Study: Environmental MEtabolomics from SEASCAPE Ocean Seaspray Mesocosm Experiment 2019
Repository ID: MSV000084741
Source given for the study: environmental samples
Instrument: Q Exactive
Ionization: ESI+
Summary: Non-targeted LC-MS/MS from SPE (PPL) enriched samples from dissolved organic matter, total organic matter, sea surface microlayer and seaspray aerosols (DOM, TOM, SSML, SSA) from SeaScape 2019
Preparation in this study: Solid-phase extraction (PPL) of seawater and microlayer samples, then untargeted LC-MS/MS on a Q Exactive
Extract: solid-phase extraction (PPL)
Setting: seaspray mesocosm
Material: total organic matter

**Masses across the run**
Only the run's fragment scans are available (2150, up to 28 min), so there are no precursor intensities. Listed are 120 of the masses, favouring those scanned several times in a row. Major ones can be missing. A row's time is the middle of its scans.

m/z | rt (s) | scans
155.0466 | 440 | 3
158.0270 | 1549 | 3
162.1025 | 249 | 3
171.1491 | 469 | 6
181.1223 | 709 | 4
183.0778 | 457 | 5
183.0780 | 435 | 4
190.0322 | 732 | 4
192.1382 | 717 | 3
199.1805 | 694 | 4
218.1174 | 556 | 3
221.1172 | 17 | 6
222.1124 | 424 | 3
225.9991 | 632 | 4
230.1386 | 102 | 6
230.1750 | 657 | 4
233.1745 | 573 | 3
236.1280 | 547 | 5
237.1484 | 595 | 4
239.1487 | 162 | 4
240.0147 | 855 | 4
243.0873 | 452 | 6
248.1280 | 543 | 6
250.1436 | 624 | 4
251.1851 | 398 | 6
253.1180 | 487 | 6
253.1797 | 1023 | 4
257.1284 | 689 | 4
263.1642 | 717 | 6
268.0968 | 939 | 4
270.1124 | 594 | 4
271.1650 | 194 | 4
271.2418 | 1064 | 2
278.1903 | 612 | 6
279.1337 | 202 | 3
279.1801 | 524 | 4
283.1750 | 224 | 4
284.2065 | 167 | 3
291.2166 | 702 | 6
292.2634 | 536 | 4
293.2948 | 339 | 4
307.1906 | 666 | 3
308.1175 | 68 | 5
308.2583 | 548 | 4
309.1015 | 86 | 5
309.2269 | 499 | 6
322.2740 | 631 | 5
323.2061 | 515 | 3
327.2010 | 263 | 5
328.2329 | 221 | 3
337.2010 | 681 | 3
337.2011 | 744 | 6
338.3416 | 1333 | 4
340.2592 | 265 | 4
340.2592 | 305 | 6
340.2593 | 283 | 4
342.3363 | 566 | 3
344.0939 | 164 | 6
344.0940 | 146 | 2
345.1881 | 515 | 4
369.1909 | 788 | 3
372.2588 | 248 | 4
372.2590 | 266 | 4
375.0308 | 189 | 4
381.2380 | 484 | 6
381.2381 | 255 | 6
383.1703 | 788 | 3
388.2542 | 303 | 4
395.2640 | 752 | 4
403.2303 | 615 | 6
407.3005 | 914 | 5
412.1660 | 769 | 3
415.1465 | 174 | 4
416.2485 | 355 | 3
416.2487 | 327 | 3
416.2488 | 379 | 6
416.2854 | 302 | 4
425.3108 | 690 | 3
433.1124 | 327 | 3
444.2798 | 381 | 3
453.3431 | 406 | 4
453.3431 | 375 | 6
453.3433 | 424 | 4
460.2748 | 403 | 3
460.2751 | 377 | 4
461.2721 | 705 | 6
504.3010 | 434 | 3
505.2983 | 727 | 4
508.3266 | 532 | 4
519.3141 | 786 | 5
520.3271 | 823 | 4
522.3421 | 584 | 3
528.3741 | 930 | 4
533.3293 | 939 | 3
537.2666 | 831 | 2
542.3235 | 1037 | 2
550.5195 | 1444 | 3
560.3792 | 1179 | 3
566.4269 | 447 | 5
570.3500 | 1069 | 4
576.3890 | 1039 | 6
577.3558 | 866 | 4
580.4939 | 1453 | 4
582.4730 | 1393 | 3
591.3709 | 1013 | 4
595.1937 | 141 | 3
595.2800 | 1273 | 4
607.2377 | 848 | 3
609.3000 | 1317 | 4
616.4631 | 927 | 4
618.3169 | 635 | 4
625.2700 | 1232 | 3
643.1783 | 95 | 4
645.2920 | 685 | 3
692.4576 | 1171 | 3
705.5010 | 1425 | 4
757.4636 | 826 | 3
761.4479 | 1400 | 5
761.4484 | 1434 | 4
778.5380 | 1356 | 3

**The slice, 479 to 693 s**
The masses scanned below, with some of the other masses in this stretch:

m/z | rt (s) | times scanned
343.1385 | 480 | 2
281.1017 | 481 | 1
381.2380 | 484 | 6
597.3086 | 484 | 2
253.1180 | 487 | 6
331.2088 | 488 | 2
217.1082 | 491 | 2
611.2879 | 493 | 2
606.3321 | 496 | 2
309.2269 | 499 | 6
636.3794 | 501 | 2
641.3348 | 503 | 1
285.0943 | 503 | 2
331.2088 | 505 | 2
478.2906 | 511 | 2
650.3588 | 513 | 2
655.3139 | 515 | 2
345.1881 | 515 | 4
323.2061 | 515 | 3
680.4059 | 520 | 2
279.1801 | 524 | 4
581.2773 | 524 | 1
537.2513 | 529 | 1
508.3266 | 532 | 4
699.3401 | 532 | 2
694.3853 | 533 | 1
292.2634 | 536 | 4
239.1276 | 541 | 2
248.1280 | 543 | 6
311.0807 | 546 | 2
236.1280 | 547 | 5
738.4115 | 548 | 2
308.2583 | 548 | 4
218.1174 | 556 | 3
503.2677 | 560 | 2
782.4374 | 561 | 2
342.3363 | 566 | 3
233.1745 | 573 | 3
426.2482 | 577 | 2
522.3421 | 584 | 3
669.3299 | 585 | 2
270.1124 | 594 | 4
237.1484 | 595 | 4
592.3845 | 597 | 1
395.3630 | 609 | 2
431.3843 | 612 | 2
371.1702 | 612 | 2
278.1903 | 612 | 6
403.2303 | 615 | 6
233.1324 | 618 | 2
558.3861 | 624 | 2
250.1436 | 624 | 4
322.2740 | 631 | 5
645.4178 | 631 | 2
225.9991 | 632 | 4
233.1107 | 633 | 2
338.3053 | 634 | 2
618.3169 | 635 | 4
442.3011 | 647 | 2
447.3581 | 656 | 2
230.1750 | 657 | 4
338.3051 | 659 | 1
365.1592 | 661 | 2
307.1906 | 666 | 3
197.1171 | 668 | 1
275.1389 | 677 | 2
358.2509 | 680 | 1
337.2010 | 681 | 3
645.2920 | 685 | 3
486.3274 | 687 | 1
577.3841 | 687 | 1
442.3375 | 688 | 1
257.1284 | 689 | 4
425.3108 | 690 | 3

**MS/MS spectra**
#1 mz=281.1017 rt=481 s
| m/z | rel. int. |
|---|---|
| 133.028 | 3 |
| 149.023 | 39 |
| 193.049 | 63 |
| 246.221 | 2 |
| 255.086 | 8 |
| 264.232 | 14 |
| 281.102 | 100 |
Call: Tentative composition C14H17O6+.
Structure candidates for C14H16O6 [M+H]+, most likely first:
O=C1OCCOCCOCCOC(=O)c2cccc1c2: 26%
O=C1OCCOCCOCCOC(=O)c2ccccc21 (in silico): 3%
other: 71%
Annotated peaks:
281.102 C14H17O6+ (precursor)
255.086 C12H15O6+
193.049 C10H9O4+
149.023 C8H5O3+
133.028 C8H5O2+

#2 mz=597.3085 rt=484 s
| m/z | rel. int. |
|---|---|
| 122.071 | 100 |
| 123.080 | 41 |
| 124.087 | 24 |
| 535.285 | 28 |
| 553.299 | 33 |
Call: Ion formula C25H50NaO14+; adduct and structure open. Another ion of the same compound would help confirm this.

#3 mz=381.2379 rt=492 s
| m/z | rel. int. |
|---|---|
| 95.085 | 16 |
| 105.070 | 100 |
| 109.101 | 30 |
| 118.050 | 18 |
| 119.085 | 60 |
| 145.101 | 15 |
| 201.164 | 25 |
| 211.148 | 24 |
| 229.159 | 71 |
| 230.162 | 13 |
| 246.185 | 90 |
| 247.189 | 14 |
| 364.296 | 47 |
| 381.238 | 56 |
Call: Low-mass fragments fit 145.101 C11H13+, 119.085 C9H11+, 118.050 C4H8NO3+, 109.101 C8H13+, 105.070 C8H9+, 95.085 C7H11+. Tentative formulas, best first: C20H33N2O5+, score 0.43.

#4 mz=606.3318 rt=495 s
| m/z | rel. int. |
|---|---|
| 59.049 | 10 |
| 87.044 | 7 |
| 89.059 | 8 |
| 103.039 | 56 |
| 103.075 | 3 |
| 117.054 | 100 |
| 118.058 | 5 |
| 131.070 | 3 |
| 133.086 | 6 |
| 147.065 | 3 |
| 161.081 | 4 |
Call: Likely COC(=O)COCCOCCOCCOCCOCCOCCOCCOCCOCCOCCOCC(=O)O (C25H48O15, [M+NH4]+). Likely class: Carboxylic acids and derivatives.
Structure candidates for C25H48O15 [M+NH4]+, most likely first:
COC(=O)COCCOCCOCCOCCOCCOCCOCCOCCOCCOCCOCC(=O)O: 71%
other: 29%
Annotated peaks:
161.081 C7H13O4+ (piece *CCOCCOCC(=O)OC)
133.086 C6H13O3+
117.054 C5H9O3+ (piece *CCOCC(=O)OC)
103.039 C4H7O3+
89.059 C4H9O2+
87.044 C4H7O2+
59.049 C3H7O+

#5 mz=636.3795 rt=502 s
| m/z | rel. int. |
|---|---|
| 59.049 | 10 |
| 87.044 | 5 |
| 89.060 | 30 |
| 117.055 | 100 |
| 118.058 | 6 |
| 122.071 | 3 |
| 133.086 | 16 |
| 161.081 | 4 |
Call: Likely COC(=O)COCCOCCOCCOCCOCCOCCOCCOCCOCCOCCOCCOCCO (C27H54O15, [M+NH4]+). Likely class: Carboxylic acids and derivatives.
Structure candidates for C27H54O15 [M+NH4]+, most likely first:
COC(=O)COCCOCCOCCOCCOCCOCCOCCOCCOCCOCCOCCOCCO: 74%
O=C(O)CCOCCOCCOCCOCCOCCOCCOCCOCCOCCOCCOCCOCCO: 6%
other: 20%
Annotated peaks:
161.081 C7H13O4+
133.086 C6H13O3+ (piece *CCOCCOCCO)
117.055 C5H9O3+
89.060 C4H9O2+ (piece *CCOCCO)
87.044 C4H7O2+
59.049 C3H7O+

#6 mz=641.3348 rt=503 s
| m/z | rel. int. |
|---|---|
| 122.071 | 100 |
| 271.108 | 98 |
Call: Comes out with scan 5, and together they fit one molecule, C27H54O15, as [M+NH4]+ there and [M+Na]+ here. Tentatively COC(=O)COCCOCCOCCOCCOCCOCCOCCOCCOCCOCCOCCOCCO (C27H54O15, [M+Na]+). Likely class: Carboxylic acids and derivatives. Another ion of the same compound would help confirm this.

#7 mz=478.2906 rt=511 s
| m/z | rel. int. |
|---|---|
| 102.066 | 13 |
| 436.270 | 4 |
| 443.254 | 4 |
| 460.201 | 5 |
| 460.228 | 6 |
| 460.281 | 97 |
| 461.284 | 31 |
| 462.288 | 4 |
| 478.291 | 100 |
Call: Ion C25H40N3O6+, likely [M+H]+ of C25H39N3O6; structure open.
Annotated peaks:
478.291 C25H40N3O6+ (precursor)
460.281 C25H38N3O5+
443.254 C25H35N2O5+
436.270 C24H38NO6+
102.066 C3H8N3O+

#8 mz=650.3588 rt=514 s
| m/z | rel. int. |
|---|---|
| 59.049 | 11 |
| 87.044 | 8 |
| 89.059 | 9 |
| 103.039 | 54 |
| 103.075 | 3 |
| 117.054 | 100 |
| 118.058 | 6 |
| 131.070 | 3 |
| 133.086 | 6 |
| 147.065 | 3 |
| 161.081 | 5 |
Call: Likely COC(=O)COCCOCCOCCOCCOCCOCCOCCOCCOCCOCCOCCOCC(=O)O (C27H52O16, [M+NH4]+). Likely class: Carboxylic acids and derivatives.
Structure candidates for C27H52O16 [M+NH4]+, most likely first:
COC(=O)COCCOCCOCCOCCOCCOCCOCCOCCOCCOCCOCCOCC(=O)O: 71%
other: 29%
Annotated peaks:
161.081 C7H13O4+ (piece *CCOCCOCC(=O)OC)
133.086 C6H13O3+
117.054 C5H9O3+ (piece *CCOCC(=O)OC)
103.039 C4H7O3+
89.059 C4H9O2+
87.044 C4H7O2+
59.049 C3H7O+

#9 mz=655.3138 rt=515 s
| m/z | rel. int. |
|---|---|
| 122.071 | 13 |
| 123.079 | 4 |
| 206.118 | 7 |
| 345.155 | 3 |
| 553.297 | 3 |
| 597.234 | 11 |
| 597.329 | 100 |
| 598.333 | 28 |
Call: Appears at about the same time as scan 8, and together they fit one molecule, C27H52O16, as [M+NH4]+ there and [M+Na]+ here. The ion is then C27H52NaO16+.

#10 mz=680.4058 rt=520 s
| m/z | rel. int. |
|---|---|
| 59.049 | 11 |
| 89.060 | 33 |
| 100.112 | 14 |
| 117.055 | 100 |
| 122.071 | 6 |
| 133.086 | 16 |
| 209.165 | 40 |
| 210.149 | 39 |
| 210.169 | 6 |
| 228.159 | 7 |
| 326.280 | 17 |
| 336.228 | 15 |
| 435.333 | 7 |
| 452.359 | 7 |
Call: Tentative composition C29H62NO16+.
Annotated peaks:
452.359 C23H50NO7+
435.333 C23H47O7+
228.159 C12H22NO3+
210.149 C12H20NO2+
133.086 C6H13O3+
117.055 C5H9O3+
89.060 C4H9O2+
59.049 C3H7O+

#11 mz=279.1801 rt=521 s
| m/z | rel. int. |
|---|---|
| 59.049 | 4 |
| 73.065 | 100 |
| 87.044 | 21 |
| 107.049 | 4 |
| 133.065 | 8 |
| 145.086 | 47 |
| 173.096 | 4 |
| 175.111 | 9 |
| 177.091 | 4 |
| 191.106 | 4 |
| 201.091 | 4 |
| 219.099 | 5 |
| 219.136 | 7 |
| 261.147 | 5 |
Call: Ion C13H27O6+, likely [M+H]+ of C13H26O6; structure open.
Annotated peaks:
175.111 C12H15O+
145.086 C7H13O3+
133.065 C9H9O+
107.049 C7H7O+
87.044 C4H7O2+
73.065 C4H9O+

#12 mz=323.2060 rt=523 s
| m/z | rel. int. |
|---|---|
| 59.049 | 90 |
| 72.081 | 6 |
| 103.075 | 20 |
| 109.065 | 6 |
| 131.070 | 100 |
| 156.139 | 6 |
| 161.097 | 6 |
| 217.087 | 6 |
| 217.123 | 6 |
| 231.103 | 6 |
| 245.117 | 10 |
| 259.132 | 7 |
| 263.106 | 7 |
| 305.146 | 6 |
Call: Ion C15H31O7+, likely [M+H]+ of C15H30O7; structure open.
Structure candidates for C15H30O7 [M+H]+, most likely first:
CC(O)COC(C)COC(C)COC(C)COC(C)C(=O)O (in silico): 14%
other: 86%
Annotated peaks:
161.097 C11H13O+
131.070 C6H11O3+
109.065 C7H9O+
103.075 C5H11O2+
59.049 C3H7O+

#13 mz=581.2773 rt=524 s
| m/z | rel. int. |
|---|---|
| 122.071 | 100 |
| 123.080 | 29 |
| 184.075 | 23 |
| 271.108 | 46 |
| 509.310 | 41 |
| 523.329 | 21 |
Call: Tentative composition C24H46NaO14+. Another ion of the same compound would help confirm this.

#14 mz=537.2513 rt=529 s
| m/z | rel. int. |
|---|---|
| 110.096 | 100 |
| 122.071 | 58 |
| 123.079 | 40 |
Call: Tentative composition C22H42NaO13+. Another ion of the same compound would help confirm this.

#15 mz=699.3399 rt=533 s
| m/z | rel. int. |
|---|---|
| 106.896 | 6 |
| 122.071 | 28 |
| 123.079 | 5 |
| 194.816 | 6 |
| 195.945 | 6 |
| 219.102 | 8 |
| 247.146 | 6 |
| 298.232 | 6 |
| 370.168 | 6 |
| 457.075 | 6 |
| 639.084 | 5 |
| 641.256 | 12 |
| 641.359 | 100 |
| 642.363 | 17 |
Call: Tentative composition C29H56NaO17+. A better scan would help confirm this.

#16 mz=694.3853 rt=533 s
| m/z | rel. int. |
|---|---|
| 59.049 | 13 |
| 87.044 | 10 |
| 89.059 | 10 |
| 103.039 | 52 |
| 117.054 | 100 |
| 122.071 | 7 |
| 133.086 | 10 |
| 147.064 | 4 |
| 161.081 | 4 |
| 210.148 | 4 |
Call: Tentatively COC(=O)COCCOCCOCCOCCOCCOCCOCCOCCOCCOCCOCCOCCOCC(=O)O (C29H56O17, [M+NH4]+). Likely class: Carboxylic acids and derivatives.
Structure candidates for C29H56O17 [M+NH4]+, most likely first:
COC(=O)COCCOCCOCCOCCOCCOCCOCCOCCOCCOCCOCCOCCOCC(=O)O: 61%
other: 39%
Annotated peaks:
147.064 C6H11O4+
133.086 C6H13O3+
117.054 C5H9O3+
103.039 C4H7O3+
89.059 C4H9O2+
87.044 C4H7O2+
59.049 C3H7O+

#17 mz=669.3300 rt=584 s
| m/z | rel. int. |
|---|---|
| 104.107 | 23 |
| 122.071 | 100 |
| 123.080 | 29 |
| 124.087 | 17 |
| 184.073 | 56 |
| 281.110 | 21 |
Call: Low-mass fragments fit 123.080 C8H11O+, 122.071 C6H8N3+, 104.107 C5H14NO+.

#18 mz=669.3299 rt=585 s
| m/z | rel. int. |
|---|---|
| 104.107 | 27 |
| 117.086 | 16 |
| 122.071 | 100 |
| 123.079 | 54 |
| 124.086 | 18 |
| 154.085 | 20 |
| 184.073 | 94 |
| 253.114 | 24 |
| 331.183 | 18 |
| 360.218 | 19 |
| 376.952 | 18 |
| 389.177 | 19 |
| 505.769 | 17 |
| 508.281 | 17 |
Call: Low-mass fragments fit 124.086 C6H10N3+, 122.071 C6H8N3+, 104.107 C5H14NO+.

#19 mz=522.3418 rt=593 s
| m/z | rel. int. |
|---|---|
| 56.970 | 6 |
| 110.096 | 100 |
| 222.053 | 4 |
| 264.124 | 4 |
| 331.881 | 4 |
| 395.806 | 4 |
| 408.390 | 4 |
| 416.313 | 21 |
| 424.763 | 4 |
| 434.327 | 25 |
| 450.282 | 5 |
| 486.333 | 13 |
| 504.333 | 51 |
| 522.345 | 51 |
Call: Ion C29H48NO7+, likely [M+H]+ of C29H47NO7; structure open. A better scan would help confirm this.
Annotated peaks:
522.345 C29H48NO7+ (precursor)
504.333 C29H46NO6+
434.327 C26H44NO4+
110.096 C7H12N+

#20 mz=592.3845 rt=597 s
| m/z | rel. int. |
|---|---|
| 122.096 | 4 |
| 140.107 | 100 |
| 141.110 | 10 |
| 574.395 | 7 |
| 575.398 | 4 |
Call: Tentative composition C33H54NO8+. A better scan would help confirm this.
Annotated peaks:
140.107 C8H14NO+

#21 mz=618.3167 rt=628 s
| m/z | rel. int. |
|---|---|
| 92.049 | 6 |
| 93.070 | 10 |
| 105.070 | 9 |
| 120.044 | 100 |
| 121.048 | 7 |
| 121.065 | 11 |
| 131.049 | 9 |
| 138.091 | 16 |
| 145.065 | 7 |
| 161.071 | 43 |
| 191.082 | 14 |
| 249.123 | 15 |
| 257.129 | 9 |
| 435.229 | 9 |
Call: Ion C35H44N3O7+, likely [M+H]+ of C35H43N3O7; structure open.
Annotated peaks:
435.229 C26H31N2O4+
257.129 C15H17N2O2+
249.123 C13H17N2O3+
191.082 C10H11N2O2+
161.071 C9H9N2O+
145.065 C10H9O+
138.091 C8H12NO+
131.049 C9H7O+
121.065 C8H9O+
120.044 C7H6NO+
105.070 C8H9+
93.070 C7H9+
92.049 C6H6N+

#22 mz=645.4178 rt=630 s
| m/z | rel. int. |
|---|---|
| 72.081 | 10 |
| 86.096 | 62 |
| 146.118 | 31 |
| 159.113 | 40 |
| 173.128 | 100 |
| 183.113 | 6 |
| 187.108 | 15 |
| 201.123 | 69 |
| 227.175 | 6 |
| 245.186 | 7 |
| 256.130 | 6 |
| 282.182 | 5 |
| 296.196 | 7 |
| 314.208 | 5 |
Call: Tentative formulas, best first: C30H57N6O9+, score 0.69. Top candidate: [M+H]+ of C30H56N6O9. Under C30H57N6O9+: fragments: 314.208 C15H28N3O4+, 296.196 C15H26N3O3+, 282.182 C14H24N3O3+, 256.130 C11H18N3O4+, 245.186 C12H25N2O3+, 227.175 C12H23N2O2+, 201.123 C9H17N2O3+, 187.108 C8H15N2O3+, 183.113 C9H15N2O2+, 173.128 C8H17N2O2+, 159.113 C7H15N2O2+, 146.118 C7H16NO2+, 86.096 C5H12N+, 72.081 C4H10N+.

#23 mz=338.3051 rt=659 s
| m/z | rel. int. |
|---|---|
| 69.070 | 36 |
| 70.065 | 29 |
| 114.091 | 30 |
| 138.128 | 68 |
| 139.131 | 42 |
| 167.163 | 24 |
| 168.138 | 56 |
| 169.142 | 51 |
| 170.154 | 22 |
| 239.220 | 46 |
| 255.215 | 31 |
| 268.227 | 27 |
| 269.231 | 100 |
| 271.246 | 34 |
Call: Ion formula C21H40NO2+; adduct and structure open. A better scan would help confirm this.
Annotated peaks:
268.227 C16H30NO2+
170.154 C10H20NO+
168.138 C10H18NO+
138.128 C9H16N+
114.091 C6H12NO+
70.065 C4H8N+
69.070 C5H9+

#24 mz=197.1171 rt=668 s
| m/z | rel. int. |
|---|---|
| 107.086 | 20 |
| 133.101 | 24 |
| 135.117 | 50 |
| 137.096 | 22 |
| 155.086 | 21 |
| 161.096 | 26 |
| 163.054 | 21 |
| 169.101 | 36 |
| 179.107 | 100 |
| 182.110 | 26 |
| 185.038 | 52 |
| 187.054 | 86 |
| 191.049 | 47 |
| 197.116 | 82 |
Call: [M+H]+ of C11H16O3; probably Loliolide, CC1(C)CC(O)CC2(C)OC(=O)C=C12 or a near isomer.

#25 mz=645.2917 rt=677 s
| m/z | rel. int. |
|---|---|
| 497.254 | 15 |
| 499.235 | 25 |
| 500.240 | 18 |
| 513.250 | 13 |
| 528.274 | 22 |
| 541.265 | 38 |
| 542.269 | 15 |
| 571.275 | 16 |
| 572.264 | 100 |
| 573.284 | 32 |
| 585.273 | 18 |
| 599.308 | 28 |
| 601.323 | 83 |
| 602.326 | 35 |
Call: Ion C35H41N4O8+, likely [M+H]+ of C35H40N4O8; structure open. Likely class: Tetrapyrroles and derivatives. A better scan would help confirm this.
Annotated peaks:
572.264 C34H38NO7+
541.265 C28H37N4O7+
528.274 C33H38NO5+
513.250 C30H33N4O4+
500.240 C26H34N3O7+
499.235 C29H31N4O4+

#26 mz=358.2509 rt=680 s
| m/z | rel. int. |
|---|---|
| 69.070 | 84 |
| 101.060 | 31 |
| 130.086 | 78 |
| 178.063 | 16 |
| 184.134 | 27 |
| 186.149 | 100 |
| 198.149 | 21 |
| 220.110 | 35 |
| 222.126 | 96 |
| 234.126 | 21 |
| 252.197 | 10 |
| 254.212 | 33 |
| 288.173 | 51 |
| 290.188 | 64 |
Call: Probably not a sample metabolite as such: calcium adduct ion, CaC17H38N2O3+.

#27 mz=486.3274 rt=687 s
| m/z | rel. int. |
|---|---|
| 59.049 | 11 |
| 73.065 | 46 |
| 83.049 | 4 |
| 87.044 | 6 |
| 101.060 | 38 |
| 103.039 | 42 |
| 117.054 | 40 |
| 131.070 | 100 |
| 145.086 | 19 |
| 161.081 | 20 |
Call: Tentative formulas, best first: C22H48NO10+, score 0.75. Top candidate: [M+NH4]+ of C22H44O10. Under C22H48NO10+: fragments: 161.081 C7H13O4+, 145.086 C7H13O3+, 131.070 C6H11O3+, 117.054 C5H9O3+, 103.039 C4H7O3+, 101.060 C5H9O2+, 87.044 C4H7O2+, 83.049 C5H7O+, 73.065 C4H9O+, 59.049 C3H7O+.

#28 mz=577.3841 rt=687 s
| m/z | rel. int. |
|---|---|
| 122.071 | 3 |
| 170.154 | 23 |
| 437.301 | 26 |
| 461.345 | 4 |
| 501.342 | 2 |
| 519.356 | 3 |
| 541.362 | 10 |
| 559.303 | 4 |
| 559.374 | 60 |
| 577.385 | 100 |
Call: Tentative composition C32H53N2O7+.
Annotated peaks:
577.385 C32H53N2O7+ (precursor)
559.374 C32H51N2O6+
541.362 C32H49N2O5+
437.301 C24H41N2O5+
170.154 C10H20NO+

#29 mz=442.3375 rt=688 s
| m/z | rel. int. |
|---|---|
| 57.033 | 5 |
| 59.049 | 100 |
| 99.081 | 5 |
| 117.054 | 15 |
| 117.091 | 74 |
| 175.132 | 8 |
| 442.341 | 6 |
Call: Likely PPG (7), CC(O)COC(C)COC(C)COC(C)COC(C)COC(C)COC(C)CO (C21H44O8, [M+NH4]+). Likely class: Organooxygen compounds.
Structure candidates for C21H44O8 [M+NH4]+, most likely first:
PPG (7), CC(O)COC(C)COC(C)COC(C)COC(C)COC(C)COC(C)CO: 85%
CC(O)COCC(C)OCC(C)OCC(C)OCC(C)OCC(C)OCC(C)O: 3%
other: 12%
Annotated peaks:
442.341 C21H48NO8+ (precursor)
175.132 C9H19O3+
117.091 C6H13O2+
117.054 C5H9O3+
99.081 C6H11O+
59.049 C3H7O+
57.033 C3H5O+

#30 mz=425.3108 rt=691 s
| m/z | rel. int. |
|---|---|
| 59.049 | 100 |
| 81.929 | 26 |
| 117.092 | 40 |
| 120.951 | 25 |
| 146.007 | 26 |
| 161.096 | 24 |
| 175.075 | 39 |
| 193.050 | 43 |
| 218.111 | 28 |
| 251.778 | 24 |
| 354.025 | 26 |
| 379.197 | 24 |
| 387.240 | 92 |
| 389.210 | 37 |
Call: Likely PPG (7), CC(O)COC(C)COC(C)COC(C)COC(C)COC(C)COC(C)CO (C21H44O8, [M+H]+).

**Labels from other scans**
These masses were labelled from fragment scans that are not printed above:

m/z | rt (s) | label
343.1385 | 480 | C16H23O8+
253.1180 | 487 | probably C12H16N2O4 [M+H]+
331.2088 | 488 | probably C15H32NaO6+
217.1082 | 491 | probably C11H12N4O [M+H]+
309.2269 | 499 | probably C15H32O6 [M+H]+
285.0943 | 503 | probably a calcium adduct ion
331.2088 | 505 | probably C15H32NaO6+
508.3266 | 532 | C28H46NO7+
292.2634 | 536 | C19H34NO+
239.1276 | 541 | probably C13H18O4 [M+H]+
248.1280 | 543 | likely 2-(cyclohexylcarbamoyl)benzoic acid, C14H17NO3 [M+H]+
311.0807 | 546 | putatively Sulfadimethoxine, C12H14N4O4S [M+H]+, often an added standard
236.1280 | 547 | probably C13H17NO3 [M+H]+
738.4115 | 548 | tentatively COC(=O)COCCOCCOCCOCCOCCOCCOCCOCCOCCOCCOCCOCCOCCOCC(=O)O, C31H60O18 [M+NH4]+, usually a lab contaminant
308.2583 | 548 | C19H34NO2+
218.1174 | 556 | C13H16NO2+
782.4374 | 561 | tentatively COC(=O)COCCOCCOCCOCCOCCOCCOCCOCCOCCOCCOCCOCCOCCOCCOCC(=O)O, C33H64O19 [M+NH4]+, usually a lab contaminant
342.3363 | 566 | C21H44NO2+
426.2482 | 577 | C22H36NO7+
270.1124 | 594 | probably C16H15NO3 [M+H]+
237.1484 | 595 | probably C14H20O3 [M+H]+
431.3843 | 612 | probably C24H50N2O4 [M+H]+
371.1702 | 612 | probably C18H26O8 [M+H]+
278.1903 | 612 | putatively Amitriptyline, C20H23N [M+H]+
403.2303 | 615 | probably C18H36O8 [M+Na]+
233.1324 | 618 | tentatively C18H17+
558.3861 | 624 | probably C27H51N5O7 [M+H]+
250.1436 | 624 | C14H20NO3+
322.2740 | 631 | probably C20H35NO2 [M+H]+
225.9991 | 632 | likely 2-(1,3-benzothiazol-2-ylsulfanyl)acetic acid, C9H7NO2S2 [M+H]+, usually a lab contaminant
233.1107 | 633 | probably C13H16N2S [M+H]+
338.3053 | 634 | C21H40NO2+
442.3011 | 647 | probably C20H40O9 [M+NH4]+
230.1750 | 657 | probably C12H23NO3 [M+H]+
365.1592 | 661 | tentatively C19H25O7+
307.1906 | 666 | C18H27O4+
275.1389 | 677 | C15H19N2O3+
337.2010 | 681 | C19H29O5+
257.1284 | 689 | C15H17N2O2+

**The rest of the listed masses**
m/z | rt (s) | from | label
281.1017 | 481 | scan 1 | tentatively C14H17O6+
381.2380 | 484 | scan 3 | unlabelled
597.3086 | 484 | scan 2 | probably C25H50NaO14+
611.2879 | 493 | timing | probably [M+Na]+ of the molecule that gives 606.3321 (C25H48O15), usually a lab contaminant
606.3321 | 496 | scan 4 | likely COC(=O)COCCOCCOCCOCCOCCOCCOCCOCCOCCOCCOCC(=O)O, C25H48O15 [M+NH4]+, usually a lab contaminant
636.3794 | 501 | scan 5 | likely COC(=O)COCCOCCOCCOCCOCCOCCOCCOCCOCCOCCOCCOCCO, C27H54O15 [M+NH4]+, usually a lab contaminant
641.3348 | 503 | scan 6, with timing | probably [M+Na]+ of the molecule that gives 636.3794 (C27H54O15), usually a lab contaminant
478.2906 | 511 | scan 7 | probably C25H39N3O6 [M+H]+
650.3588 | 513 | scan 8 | likely COC(=O)COCCOCCOCCOCCOCCOCCOCCOCCOCCOCCOCCOCC(=O)O, C27H52O16 [M+NH4]+, usually a lab contaminant
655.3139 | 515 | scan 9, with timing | probably [M+Na]+ of the molecule that gives 650.3588 (C27H52O16), usually a lab contaminant
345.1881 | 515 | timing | probably [M+Na]+ of the molecule that gives 323.2061 (C15H30O7)
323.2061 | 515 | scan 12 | probably C15H30O7 [M+H]+
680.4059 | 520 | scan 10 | tentatively C29H62NO16+, in a PEG-type series, so probably a contaminant
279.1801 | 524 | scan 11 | probably C13H26O6 [M+H]+
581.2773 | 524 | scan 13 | tentatively C24H46NaO14+, in a PEG-type series, so probably a contaminant
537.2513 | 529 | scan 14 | tentatively C22H42NaO13+, in a PEG-type series, so probably a contaminant
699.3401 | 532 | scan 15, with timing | probably [M+Na]+ of the molecule that gives 694.3853 (C29H56O17), usually a lab contaminant
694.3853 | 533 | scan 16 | tentatively COC(=O)COCCOCCOCCOCCOCCOCCOCCOCCOCCOCCOCCOCCOCC(=O)O, C29H56O17 [M+NH4]+, usually a lab contaminant
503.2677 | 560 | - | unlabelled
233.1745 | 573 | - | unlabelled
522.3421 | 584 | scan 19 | probably C29H47NO7 [M+H]+
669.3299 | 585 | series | likely a PEG-type polymer or detergent, one of a series 44.026 Da apart in neutral mass
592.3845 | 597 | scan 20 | tentatively C33H54NO8+
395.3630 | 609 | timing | probably [M+H-2H2O]+ of the molecule that gives 431.3843 (C24H50N2O4)
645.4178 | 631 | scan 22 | unlabelled
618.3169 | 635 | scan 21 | probably C35H43N3O7 [M+H]+
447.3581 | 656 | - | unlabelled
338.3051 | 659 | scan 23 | probably C21H40NO2+
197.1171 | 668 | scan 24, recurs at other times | likely Loliolide or an isomer, C11H16O3 [M+H]+ (perhaps background, or a peak's tail)
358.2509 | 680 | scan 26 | probably a calcium adduct ion
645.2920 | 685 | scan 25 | probably C35H40N4O8 [M+H]+
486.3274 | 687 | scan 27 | unlabelled
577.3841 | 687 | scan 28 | tentatively C32H53N2O7+
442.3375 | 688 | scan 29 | likely PPG (7), C21H44O8 [M+NH4]+, usually a lab contaminant
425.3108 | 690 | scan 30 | likely PPG (7), C21H44O8 [M+H]+, usually a lab contaminant

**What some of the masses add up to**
- At 496 s, 2 masses probably come from one molecule, likely COC(=O)COCCOCCOCCOCCOCCOCCOCCOCCOCCOCCOCC(=O)O (C25H48O15), usually a lab contaminant: 606.3321 [M+NH4]+ and 611.2879 [M+Na]+.
- At 501 s, 2 masses probably come from one molecule, likely COC(=O)COCCOCCOCCOCCOCCOCCOCCOCCOCCOCCOCCOCCO (C27H54O15), usually a lab contaminant: 636.3794 [M+NH4]+ and 641.3348 [M+Na]+.
- At 513 s, 2 masses probably come from one molecule, likely COC(=O)COCCOCCOCCOCCOCCOCCOCCOCCOCCOCCOCCOCC(=O)O (C27H52O16), usually a lab contaminant: 650.3588 [M+NH4]+ and 655.3139 [M+Na]+.
- At 515 s, 2 masses probably come from one molecule, C15H30O7: 323.2061 [M+H]+ and 345.1881 [M+Na]+.
- At 533 s, 2 masses probably come from one molecule, tentatively COC(=O)COCCOCCOCCOCCOCCOCCOCCOCCOCCOCCOCCOCCOCC(=O)O (C29H56O17), usually a lab contaminant: 694.3853 [M+NH4]+ and 699.3401 [M+Na]+.
- At 612 s, 2 masses probably come from one molecule, C24H50N2O4: 431.3843 [M+H]+ and 395.3630 [M+H-2H2O]+.